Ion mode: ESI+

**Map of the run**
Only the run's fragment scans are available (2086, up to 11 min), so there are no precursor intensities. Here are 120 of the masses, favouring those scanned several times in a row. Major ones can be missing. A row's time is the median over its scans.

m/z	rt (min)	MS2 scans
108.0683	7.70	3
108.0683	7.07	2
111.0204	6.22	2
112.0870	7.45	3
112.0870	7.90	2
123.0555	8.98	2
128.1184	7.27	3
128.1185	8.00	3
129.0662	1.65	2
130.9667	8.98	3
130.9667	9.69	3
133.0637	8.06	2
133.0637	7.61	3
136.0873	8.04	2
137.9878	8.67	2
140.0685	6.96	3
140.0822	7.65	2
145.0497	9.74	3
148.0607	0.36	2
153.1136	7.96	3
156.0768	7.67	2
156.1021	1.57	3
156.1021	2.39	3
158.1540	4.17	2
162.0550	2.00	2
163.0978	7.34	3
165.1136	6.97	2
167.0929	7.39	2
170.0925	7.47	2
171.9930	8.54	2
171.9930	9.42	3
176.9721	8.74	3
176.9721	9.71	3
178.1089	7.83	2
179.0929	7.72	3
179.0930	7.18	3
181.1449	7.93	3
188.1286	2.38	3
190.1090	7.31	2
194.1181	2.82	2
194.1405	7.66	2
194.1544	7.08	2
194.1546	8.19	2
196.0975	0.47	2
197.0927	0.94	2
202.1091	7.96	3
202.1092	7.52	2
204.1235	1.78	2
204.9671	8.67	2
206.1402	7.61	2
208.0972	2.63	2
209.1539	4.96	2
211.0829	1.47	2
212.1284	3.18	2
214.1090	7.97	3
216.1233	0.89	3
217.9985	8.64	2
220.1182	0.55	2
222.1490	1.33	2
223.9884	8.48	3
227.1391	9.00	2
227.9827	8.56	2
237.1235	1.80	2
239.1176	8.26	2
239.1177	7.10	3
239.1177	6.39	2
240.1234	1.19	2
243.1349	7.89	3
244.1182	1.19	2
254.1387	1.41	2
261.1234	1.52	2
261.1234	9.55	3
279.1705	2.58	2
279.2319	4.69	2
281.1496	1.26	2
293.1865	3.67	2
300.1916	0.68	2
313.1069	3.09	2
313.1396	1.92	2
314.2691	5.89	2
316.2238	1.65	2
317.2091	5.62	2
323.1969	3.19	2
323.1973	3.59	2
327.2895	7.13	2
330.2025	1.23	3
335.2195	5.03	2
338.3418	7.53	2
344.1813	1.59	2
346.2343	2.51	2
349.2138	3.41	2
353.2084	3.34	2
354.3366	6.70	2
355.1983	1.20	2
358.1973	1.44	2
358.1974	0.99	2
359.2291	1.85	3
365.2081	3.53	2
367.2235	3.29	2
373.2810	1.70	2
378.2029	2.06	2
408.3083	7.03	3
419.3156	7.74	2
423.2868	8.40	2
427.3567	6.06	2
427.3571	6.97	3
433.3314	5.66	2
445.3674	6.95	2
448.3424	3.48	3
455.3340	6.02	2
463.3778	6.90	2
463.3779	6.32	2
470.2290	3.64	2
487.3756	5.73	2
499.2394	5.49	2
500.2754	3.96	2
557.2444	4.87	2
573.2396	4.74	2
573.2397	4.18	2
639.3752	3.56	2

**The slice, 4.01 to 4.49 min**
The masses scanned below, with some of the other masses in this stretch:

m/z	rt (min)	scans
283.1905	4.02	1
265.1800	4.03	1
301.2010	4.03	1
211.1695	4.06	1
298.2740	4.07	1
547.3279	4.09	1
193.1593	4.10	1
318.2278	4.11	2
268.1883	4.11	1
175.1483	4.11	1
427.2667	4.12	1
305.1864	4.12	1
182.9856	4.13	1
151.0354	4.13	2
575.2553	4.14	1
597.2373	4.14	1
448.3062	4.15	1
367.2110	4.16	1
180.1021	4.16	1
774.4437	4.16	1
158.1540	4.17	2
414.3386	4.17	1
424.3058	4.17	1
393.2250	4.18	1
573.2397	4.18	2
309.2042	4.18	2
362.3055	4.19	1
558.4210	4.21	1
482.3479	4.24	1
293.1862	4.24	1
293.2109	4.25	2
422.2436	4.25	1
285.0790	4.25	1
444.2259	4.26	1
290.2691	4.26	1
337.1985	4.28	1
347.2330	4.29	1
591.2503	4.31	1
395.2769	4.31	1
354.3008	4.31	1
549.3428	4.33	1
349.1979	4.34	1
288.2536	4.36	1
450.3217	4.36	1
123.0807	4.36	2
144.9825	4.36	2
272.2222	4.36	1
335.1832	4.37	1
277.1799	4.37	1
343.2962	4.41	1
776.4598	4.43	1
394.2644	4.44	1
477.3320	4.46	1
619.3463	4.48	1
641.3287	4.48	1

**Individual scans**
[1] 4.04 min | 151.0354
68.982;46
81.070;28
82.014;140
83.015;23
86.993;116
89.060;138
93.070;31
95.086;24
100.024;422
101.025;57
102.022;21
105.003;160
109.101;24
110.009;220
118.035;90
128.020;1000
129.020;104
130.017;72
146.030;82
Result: Reads as magnesium adduct ion (MgC5H7N2O2+). Estimated probability 0.79.

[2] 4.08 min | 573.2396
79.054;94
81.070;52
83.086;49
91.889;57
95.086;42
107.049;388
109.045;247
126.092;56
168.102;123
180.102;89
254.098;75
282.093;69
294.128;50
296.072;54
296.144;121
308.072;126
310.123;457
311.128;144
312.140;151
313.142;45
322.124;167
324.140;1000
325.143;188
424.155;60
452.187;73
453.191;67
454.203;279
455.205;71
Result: Ion C33H34FN2O6+, likely [M+H]+ of C33H33FN2O6; structure open. Estimated probability 0.85.
Candidates for C33H33FN2O6 [M+H]+, with the chance of each: 0.09 CC(C)C1(C(=O)Nc2ccccc2)C(=O)N(CCC2CC(O)CC(=O)O2)C(c2ccc(F)cc2)=C1c1ccc(O)cc1 (in silico); 0.04 CC(C)C1(C(=O)Nc2ccccc2)C(=O)N(CCC2CC(O)CC(=O)O2)C(c2ccc(F)cc2O)=C1c1ccccc1 (in silico); 0.87 not listed
Fragment ions: 312.140 = C19H19FNO2+; 294.128 = C22H16N+; 282.093 = C17H13FNO2+; 254.098 = C16H13FNO+; 180.102 = C10H14NO2+; 168.102 = C9H14NO2+; 126.092 = C7H12NO+; 109.045 = C7H6F+; 107.049 = C7H7O+; 95.086 = C7H11+; 83.086 = C6H11+; 81.070 = C6H9+; 79.054 = C6H7+

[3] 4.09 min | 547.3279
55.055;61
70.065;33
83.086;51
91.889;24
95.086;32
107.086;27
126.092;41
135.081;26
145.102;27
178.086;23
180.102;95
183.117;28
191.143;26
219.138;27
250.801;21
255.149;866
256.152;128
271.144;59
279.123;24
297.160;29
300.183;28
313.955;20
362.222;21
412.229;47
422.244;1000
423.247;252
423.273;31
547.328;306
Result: Ion C32H43N4O4+, likely [M+H]+ of C32H42N4O4; structure open. Estimated probability 0.77. Likely class: Tetrapyrroles and derivatives.
Fragment ions: 547.328 = C32H43N4O4+ (precursor); 422.244 = C25H32N3O3+; 412.229 = C28H30NO2+; 271.144 = C16H19N2O2+; 255.149 = C16H19N2O+; 180.102 = C10H14NO2+; 126.092 = C7H12NO+; 83.086 = C6H11+; 55.055 = C4H7+

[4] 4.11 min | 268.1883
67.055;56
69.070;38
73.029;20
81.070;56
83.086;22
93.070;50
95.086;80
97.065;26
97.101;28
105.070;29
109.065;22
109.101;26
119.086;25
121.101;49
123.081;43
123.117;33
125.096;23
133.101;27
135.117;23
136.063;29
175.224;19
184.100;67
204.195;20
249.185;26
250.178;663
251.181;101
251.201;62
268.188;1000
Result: Losses from the precursor: H2O to 250.178. Fragments with one fitting formula: 69.070 C5H9+, 67.055 C5H7+. Candidate ion formulas, none certain: C13H27NNaO3+ 0.31. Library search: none.

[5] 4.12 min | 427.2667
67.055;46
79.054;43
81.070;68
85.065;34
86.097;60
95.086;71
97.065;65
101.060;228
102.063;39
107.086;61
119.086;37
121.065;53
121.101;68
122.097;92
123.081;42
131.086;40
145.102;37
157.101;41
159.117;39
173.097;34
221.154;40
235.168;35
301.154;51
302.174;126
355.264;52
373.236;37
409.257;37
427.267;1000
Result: Losses from the precursor: H2O to 409.257, 3 H2O to 373.236. Fragments with one fitting formula: 159.117 C12H15+, 157.101 C12H13+, 145.102 C11H13+, 131.086 C10H11+, 123.081 C8H11O+, 122.097 C8H12N+, 121.101 C9H13+, 121.065 C8H9O+, 119.086 C9H11+, 107.086 C8H11+, 101.060 C5H9O2+, 97.065 C6H9O+, 95.086 C7H11+, 86.097 C5H12N+, 85.065 C5H9O+, 81.070 C6H9+, 79.054 C6H7+, 67.055 C5H7+. Possible markers: 86.097 (leucine or isoleucine immonium). Formula: undetermined. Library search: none.

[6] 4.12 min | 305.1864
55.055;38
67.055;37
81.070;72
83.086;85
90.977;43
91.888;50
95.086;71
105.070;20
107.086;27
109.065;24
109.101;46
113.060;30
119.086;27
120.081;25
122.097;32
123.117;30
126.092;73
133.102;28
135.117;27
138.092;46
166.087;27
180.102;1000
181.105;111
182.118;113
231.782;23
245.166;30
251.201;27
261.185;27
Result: Best ion formula, uncertain: C17H25N2O3+. This scan alone may not settle the call. Estimated probability 0.84.
Fragment ions: 182.118 = C10H16NO2+; 180.102 = C10H14NO2+; 138.092 = C8H12NO+; 126.092 = C7H12NO+; 109.101 = C8H13+; 95.086 = C7H11+; 83.086 = C6H11+; 81.070 = C6H9+

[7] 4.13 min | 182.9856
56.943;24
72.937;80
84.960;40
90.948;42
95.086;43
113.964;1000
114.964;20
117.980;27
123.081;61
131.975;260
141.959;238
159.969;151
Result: Likely inorganic or metal-containing ion. Estimated probability 0.80.

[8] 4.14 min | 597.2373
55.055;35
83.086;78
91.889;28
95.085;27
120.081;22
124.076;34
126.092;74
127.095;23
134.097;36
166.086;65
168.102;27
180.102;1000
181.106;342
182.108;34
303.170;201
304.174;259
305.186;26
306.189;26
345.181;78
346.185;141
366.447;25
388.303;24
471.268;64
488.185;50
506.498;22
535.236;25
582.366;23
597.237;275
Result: Likely para-Hydroxyatorvastatin, CC(C)c1c(C(=O)Nc2ccc(O)cc2)c(-c2ccccc2)c(-c2ccc(F)cc2)n1CCC(O)CC(O)CC(=O)O (C33H35FN2O6, [M+Na]+). Estimated probability 0.78. Likely class: Pyrroles. This ion alone may not settle the call.
Fragment ions: 597.237 = C33H35FN2NaO6+ (precursor); 346.185 = C23H23FN2+•; 180.102 = C10H14NO2+; 166.086 = C9H12NO2+; 126.092 = C7H12NO+; 83.086 = C6H11+

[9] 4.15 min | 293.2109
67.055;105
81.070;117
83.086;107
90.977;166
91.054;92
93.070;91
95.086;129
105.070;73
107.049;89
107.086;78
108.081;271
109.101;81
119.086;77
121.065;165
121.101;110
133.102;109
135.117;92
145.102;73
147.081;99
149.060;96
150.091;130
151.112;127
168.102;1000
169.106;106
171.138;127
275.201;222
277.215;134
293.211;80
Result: Ion formula C18H29O3+; adduct and structure open. Much of the strong signal is not assigned to this ion.

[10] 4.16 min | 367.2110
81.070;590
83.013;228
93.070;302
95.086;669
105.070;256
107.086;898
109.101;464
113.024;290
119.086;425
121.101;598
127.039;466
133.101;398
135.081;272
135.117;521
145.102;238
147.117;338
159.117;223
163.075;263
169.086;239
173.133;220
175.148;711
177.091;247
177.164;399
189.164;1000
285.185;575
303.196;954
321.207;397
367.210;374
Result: Ion C20H31O6+, likely [M+H]+ of C20H30O6; structure open. Estimated probability 0.82.
Fragment ions: 367.210 = C20H31O6+ (precursor); 321.207 = C19H29O4+; 303.196 = C19H27O3+; 285.185 = C19H25O2+; 189.164 = C14H21+; 177.164 = C13H21+; 177.091 = C11H13O2+; 175.148 = C13H19+; 173.133 = C13H17+; 169.086 = C9H13O3+; 163.075 = C10H11O2+; 159.117 = C12H15+; 147.117 = C11H15+; 145.102 = C11H13+; 135.117 = C10H15+; 135.081 = C9H11O+; 133.101 = C10H13+; 127.039 = C6H7O3+; 121.101 = C9H13+; 119.086 = C9H11+; 113.024 = C5H5O3+; 109.101 = C8H13+; 107.086 = C8H11+; 105.070 = C8H9+; 95.086 = C7H11+; 93.070 = C7H9+; 83.013 = C4H3O2+; 81.070 = C6H9+

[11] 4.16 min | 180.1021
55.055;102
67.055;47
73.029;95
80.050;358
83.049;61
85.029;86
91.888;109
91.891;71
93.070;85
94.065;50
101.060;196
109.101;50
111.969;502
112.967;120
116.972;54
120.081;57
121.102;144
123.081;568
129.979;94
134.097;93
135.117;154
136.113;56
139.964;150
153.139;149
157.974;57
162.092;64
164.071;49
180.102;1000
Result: Ion formula C10H14NO2+; adduct and structure open. This scan alone may not settle the call. Estimated probability 0.98.
Fragment ions: 180.102 = C10H14NO2+ (precursor); 164.071 = C9H10NO2+; 162.092 = C10H12NO+; 136.113 = C9H14N+; 134.097 = C9H12N+; 123.081 = C8H11O+; 121.102 = C9H13+; 120.081 = C8H10N+; 109.101 = C8H13+; 101.060 = C5H9O2+; 94.065 = C6H8N+; 93.070 = C7H9+; 85.029 = C4H5O2+; 83.049 = C5H7O+; 80.050 = C5H6N+; 73.029 = C3H5O2+; 67.055 = C5H7+; 55.055 = C4H7+

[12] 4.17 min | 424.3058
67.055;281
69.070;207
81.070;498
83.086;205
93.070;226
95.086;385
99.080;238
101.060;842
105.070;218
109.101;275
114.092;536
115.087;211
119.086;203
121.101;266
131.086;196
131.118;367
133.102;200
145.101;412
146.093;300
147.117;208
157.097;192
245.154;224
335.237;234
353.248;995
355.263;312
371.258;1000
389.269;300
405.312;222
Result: Ion formula C24H42NO5+; adduct and structure open. Estimated probability 0.98.
Fragment ions: 389.269 = C24H37O4+; 371.258 = C24H35O3+; 353.248 = C24H33O2+; 335.237 = C24H31O+; 147.117 = C11H15+; 145.101 = C11H13+; 133.102 = C10H13+; 131.086 = C10H11+; 121.101 = C9H13+; 119.086 = C9H11+; 109.101 = C8H13+; 105.070 = C8H9+; 101.060 = C5H9O2+; 99.080 = C6H11O+; 95.086 = C7H11+; 93.070 = C7H9+; 83.086 = C6H11+; 81.070 = C6H9+; 69.070 = C5H9+; 67.055 = C5H7+

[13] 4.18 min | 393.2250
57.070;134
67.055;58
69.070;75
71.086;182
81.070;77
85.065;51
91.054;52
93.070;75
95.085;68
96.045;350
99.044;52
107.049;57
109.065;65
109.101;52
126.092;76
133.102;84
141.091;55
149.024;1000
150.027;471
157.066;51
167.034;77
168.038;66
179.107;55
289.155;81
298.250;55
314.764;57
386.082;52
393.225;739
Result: Best ion formula, uncertain: C20H34NaO6+. This ion alone may not settle the call. Estimated probability 0.76.
Fragment ions: 393.225 = C20H34NaO6+ (precursor); 179.107 = C11H15O2+; 167.034 = C8H7O4+; 149.024 = C8H5O3+; 141.091 = C8H13O2+; 133.102 = C10H13+; 109.101 = C8H13+; 109.065 = C7H9O+; 107.049 = C7H7O+; 99.044 = C5H7O2+; 95.085 = C7H11+; 93.070 = C7H9+; 91.054 = C7H7+; 85.065 = C5H9O+; 81.070 = C6H9+; 71.086 = C5H11+; 69.070 = C5H9+; 67.055 = C5H7+; 57.070 = C4H9+

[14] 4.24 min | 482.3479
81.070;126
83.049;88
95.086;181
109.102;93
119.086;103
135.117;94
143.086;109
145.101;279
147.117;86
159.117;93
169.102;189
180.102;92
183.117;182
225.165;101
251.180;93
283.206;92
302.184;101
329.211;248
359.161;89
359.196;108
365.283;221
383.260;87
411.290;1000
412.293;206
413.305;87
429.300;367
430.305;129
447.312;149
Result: Ion C27H48NO6+, likely [M+NH4]+ of C27H44O6; structure open. Estimated probability 0.97. Likely class: Steroids and steroid derivatives.
Fragment ions: 447.312 = C27H43O5+; 429.300 = C27H41O4+; 411.290 = C27H39O3+; 383.260 = C25H35O3+; 251.180 = C19H23+; 225.165 = C17H21+; 183.117 = C14H15+; 180.102 = C10H14NO2+; 169.102 = C13H13+; 159.117 = C12H15+; 147.117 = C11H15+; 145.101 = C11H13+; 143.086 = C11H11+; 135.117 = C10H15+; 119.086 = C9H11+; 109.102 = C8H13+; 95.086 = C7H11+; 83.049 = C5H7O+; 81.070 = C6H9+

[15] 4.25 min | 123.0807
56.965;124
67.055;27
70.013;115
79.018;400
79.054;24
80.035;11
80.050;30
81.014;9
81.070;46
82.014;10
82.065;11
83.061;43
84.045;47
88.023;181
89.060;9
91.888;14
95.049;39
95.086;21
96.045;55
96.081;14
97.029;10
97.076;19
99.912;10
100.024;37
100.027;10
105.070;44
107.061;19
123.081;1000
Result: Ion C8H11O+, likely [M+H]+ of C8H10O; structure open.

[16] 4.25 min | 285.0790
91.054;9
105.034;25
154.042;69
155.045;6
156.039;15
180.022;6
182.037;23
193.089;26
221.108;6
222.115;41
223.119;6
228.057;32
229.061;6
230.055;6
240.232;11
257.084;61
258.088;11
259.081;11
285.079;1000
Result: Ion C16H14ClN2O+, likely [M+H]+ of C16H13ClN2O; structure open. Estimated probability 1.00. Likely class: Benzodiazepines.
Fragment ions: 285.079 = C16H14ClN2O+ (precursor); 257.084 = C15H14ClN2+; 228.057 = C14H11ClN+; 222.115 = C15H14N2+•; 221.108 = C15H13N2+; 193.089 = C14H11N+•; 182.037 = C9H9ClNO+; 180.022 = C9H7ClNO+; 154.042 = C8H9ClN+; 105.034 = C7H5O+; 91.054 = C7H7+

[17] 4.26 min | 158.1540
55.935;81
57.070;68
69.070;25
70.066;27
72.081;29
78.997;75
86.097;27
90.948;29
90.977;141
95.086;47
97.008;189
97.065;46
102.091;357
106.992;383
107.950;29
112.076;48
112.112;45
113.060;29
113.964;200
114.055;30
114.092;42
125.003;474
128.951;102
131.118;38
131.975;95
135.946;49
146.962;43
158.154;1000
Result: Best ion formula, uncertain: C9H20NO+. Much of the strong signal is not assigned to this ion.

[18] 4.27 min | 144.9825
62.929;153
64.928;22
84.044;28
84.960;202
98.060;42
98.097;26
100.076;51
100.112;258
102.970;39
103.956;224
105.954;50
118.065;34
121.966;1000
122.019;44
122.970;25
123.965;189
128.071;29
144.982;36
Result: Likely inorganic or metal-containing ion. This scan alone may not settle the call. Estimated probability 0.78.

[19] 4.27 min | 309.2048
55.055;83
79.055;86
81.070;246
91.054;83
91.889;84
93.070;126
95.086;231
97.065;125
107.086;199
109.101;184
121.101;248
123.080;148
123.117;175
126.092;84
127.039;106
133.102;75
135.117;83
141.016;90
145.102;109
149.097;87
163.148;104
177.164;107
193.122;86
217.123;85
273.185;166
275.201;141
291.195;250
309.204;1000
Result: Losses from the precursor: H2O to 291.195, 2 H2O to 273.185, C5H8O4 to 177.164. Fragments with one fitting formula: 163.148 C12H19+, 149.097 C10H13O+, 145.102 C11H13+, 135.117 C10H15+, 133.102 C10H13+, 127.039 C6H7O3+, 123.117 C9H15+, 123.080 C8H11O+, 121.101 C9H13+, 109.101 C8H13+, 107.086 C8H11+, 97.065 C6H9O+, 95.086 C7H11+, 93.070 C7H9+, 91.054 C7H7+, 81.070 C6H9+, 79.055 C6H7+, 55.055 C4H7+. Possible markers: 91.054 (benzyl or tropylium). Formula: undetermined. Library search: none.

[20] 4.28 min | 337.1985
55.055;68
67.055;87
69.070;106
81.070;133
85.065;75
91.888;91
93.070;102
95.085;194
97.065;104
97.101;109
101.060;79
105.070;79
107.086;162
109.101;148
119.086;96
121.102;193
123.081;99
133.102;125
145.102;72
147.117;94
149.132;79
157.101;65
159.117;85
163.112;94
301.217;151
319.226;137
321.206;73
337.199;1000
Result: Fragments with one fitting formula: 159.117 C12H15+, 157.101 C12H13+, 149.132 C11H17+, 147.117 C11H15+, 145.102 C11H13+, 133.102 C10H13+, 123.081 C8H11O+, 121.102 C9H13+, 119.086 C9H11+, 109.101 C8H13+, 107.086 C8H11+, 105.070 C8H9+, 101.060 C5H9O2+, 97.101 C7H13+, 97.065 C6H9O+, 95.085 C7H11+, 93.070 C7H9+, 85.065 C5H9O+, 81.070 C6H9+, 69.070 C5H9+, 67.055 C5H7+, 55.055 C4H7+. Formula: undetermined. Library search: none.

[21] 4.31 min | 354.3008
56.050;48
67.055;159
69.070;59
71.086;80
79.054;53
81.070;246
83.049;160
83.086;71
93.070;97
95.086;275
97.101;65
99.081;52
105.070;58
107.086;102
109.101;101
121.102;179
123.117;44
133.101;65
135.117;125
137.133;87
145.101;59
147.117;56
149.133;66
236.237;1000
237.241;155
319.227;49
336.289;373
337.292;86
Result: Ion C21H40NO3+, likely [M+H]+ of C21H39NO3; structure open. Estimated probability 0.87.
Fragment ions: 336.289 = C21H38NO2+; 236.237 = C16H30N+; 149.133 = C11H17+; 147.117 = C11H15+; 145.101 = C11H13+; 137.133 = C10H17+; 135.117 = C10H15+; 133.101 = C10H13+; 123.117 = C9H15+; 121.102 = C9H13+; 109.101 = C8H13+; 107.086 = C8H11+; 105.070 = C8H9+; 99.081 = C6H11O+; 97.101 = C7H13+; 95.086 = C7H11+; 93.070 = C7H9+; 83.086 = C6H11+; 83.049 = C5H7O+; 81.070 = C6H9+; 79.054 = C6H7+; 71.086 = C5H11+; 69.070 = C5H9+; 67.055 = C5H7+; 56.050 = C3H6N+

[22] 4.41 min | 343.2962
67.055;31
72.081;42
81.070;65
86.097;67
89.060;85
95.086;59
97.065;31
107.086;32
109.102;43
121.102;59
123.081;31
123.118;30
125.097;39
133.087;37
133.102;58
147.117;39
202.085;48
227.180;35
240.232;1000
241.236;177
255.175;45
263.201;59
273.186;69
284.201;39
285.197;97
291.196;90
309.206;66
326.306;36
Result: Ion formula C19H39N2O3+; adduct and structure open. Estimated probability 1.00. Likely class: Carboxylic acids and derivatives.
Fragment ions: 240.232 = C15H30NO+; 133.102 = C10H13+; 121.102 = C9H13+; 109.102 = C8H13+; 95.086 = C7H11+; 86.097 = C5H12N+; 81.070 = C6H9+; 72.081 = C4H10N+

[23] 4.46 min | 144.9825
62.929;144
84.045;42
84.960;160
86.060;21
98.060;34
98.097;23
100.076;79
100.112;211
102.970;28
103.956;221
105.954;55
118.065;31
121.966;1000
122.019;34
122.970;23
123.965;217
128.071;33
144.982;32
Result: Likely inorganic or metal-containing ion. This scan alone may not settle the call. Estimated probability 0.78.

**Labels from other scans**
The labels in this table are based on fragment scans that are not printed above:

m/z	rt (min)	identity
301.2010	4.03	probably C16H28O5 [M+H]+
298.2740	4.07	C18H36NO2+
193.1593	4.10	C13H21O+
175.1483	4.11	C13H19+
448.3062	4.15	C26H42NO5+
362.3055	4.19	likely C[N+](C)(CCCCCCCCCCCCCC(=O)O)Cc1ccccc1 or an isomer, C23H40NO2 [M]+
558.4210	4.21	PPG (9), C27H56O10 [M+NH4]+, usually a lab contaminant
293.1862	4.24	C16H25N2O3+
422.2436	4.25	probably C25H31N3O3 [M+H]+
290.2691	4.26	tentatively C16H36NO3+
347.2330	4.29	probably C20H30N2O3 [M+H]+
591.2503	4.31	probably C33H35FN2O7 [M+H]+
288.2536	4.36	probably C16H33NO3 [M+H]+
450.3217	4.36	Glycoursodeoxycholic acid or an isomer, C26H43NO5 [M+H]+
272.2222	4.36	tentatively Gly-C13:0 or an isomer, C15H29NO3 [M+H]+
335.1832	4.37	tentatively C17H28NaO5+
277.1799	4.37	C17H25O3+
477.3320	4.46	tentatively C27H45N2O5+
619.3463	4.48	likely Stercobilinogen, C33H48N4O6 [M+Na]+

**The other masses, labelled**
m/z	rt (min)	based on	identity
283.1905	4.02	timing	probably [M+H-H2O]+ of the molecule that gives 301.2010 (C16H28O5)
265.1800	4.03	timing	probably [M+H-2H2O]+ of the molecule that gives 301.2010 (C16H28O5)
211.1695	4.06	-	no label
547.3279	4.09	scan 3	probably C32H42N4O4 [M+H]+
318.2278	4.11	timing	probably [M+NH4]+ of the molecule that gives 301.2010 (C16H28O5)
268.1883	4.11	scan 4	no label
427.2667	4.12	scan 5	no label
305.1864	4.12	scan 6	tentatively C17H25N2O3+
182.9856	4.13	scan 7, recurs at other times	probably an inorganic or metal-containing ion (perhaps background, or a peak's tail)
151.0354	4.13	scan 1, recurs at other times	probably a magnesium adduct ion (perhaps background, or a peak's tail)
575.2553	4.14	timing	probably [M+H]+ of the molecule that gives 597.2373 (likely para-Hydroxyatorvastatin)
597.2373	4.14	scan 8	likely para-Hydroxyatorvastatin, C33H35FN2O6 [M+Na]+
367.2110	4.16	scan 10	probably C20H30O6 [M+H]+
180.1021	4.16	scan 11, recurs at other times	probably C10H14NO2+ (perhaps background, or a peak's tail)
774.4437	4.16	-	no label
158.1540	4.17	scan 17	tentatively C9H20NO+ (the spectrum may be mixed)
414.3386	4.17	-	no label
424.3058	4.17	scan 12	C24H42NO5+
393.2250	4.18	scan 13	tentatively C20H34NaO6+
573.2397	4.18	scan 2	probably C33H33FN2O6 [M+H]+
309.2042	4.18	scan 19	no label
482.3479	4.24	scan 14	probably C27H44O6 [M+NH4]+
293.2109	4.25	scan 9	probably C18H29O3+ (the spectrum may be mixed)
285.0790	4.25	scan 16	probably C16H13ClN2O [M+H]+
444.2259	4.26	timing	probably [M+Na]+ of the molecule that gives 422.2436 (C25H31N3O3)
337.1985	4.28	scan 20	no label
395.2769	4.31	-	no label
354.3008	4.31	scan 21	probably C21H39NO3 [M+H]+
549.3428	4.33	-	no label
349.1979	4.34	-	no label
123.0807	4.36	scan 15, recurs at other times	probably C8H10O [M+H]+ (perhaps background, or a peak's tail)
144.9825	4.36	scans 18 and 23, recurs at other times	probably an inorganic or metal-containing ion (perhaps background, or a peak's tail)
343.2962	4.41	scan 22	C19H39N2O3+
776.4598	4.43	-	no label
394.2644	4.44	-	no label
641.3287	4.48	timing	probably [M+2Na-H]+ of the molecule that gives 619.3463 (likely Stercobilinogen)

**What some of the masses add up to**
- At 4.03 min, 4 masses probably come from one molecule, C16H28O5: 301.2010 [M+H]+, 318.2278 [M+NH4]+, 283.1905 [M+H-H2O]+ and 265.1800 [M+H-2H2O]+.
- At 4.14 min, 2 masses probably come from one molecule, likely para-Hydroxyatorvastatin (C33H35FN2O6): 597.2373 [M+Na]+ and 575.2553 [M+H]+.
- At 4.25 min, 2 masses probably come from one molecule, C25H31N3O3: 422.2436 [M+H]+ and 444.2259 [M+Na]+.
- At 4.48 min, 2 masses probably come from one molecule, likely Stercobilinogen (C33H48N4O6): 619.3463 [M+Na]+ and 641.3287 [M+2Na-H]+.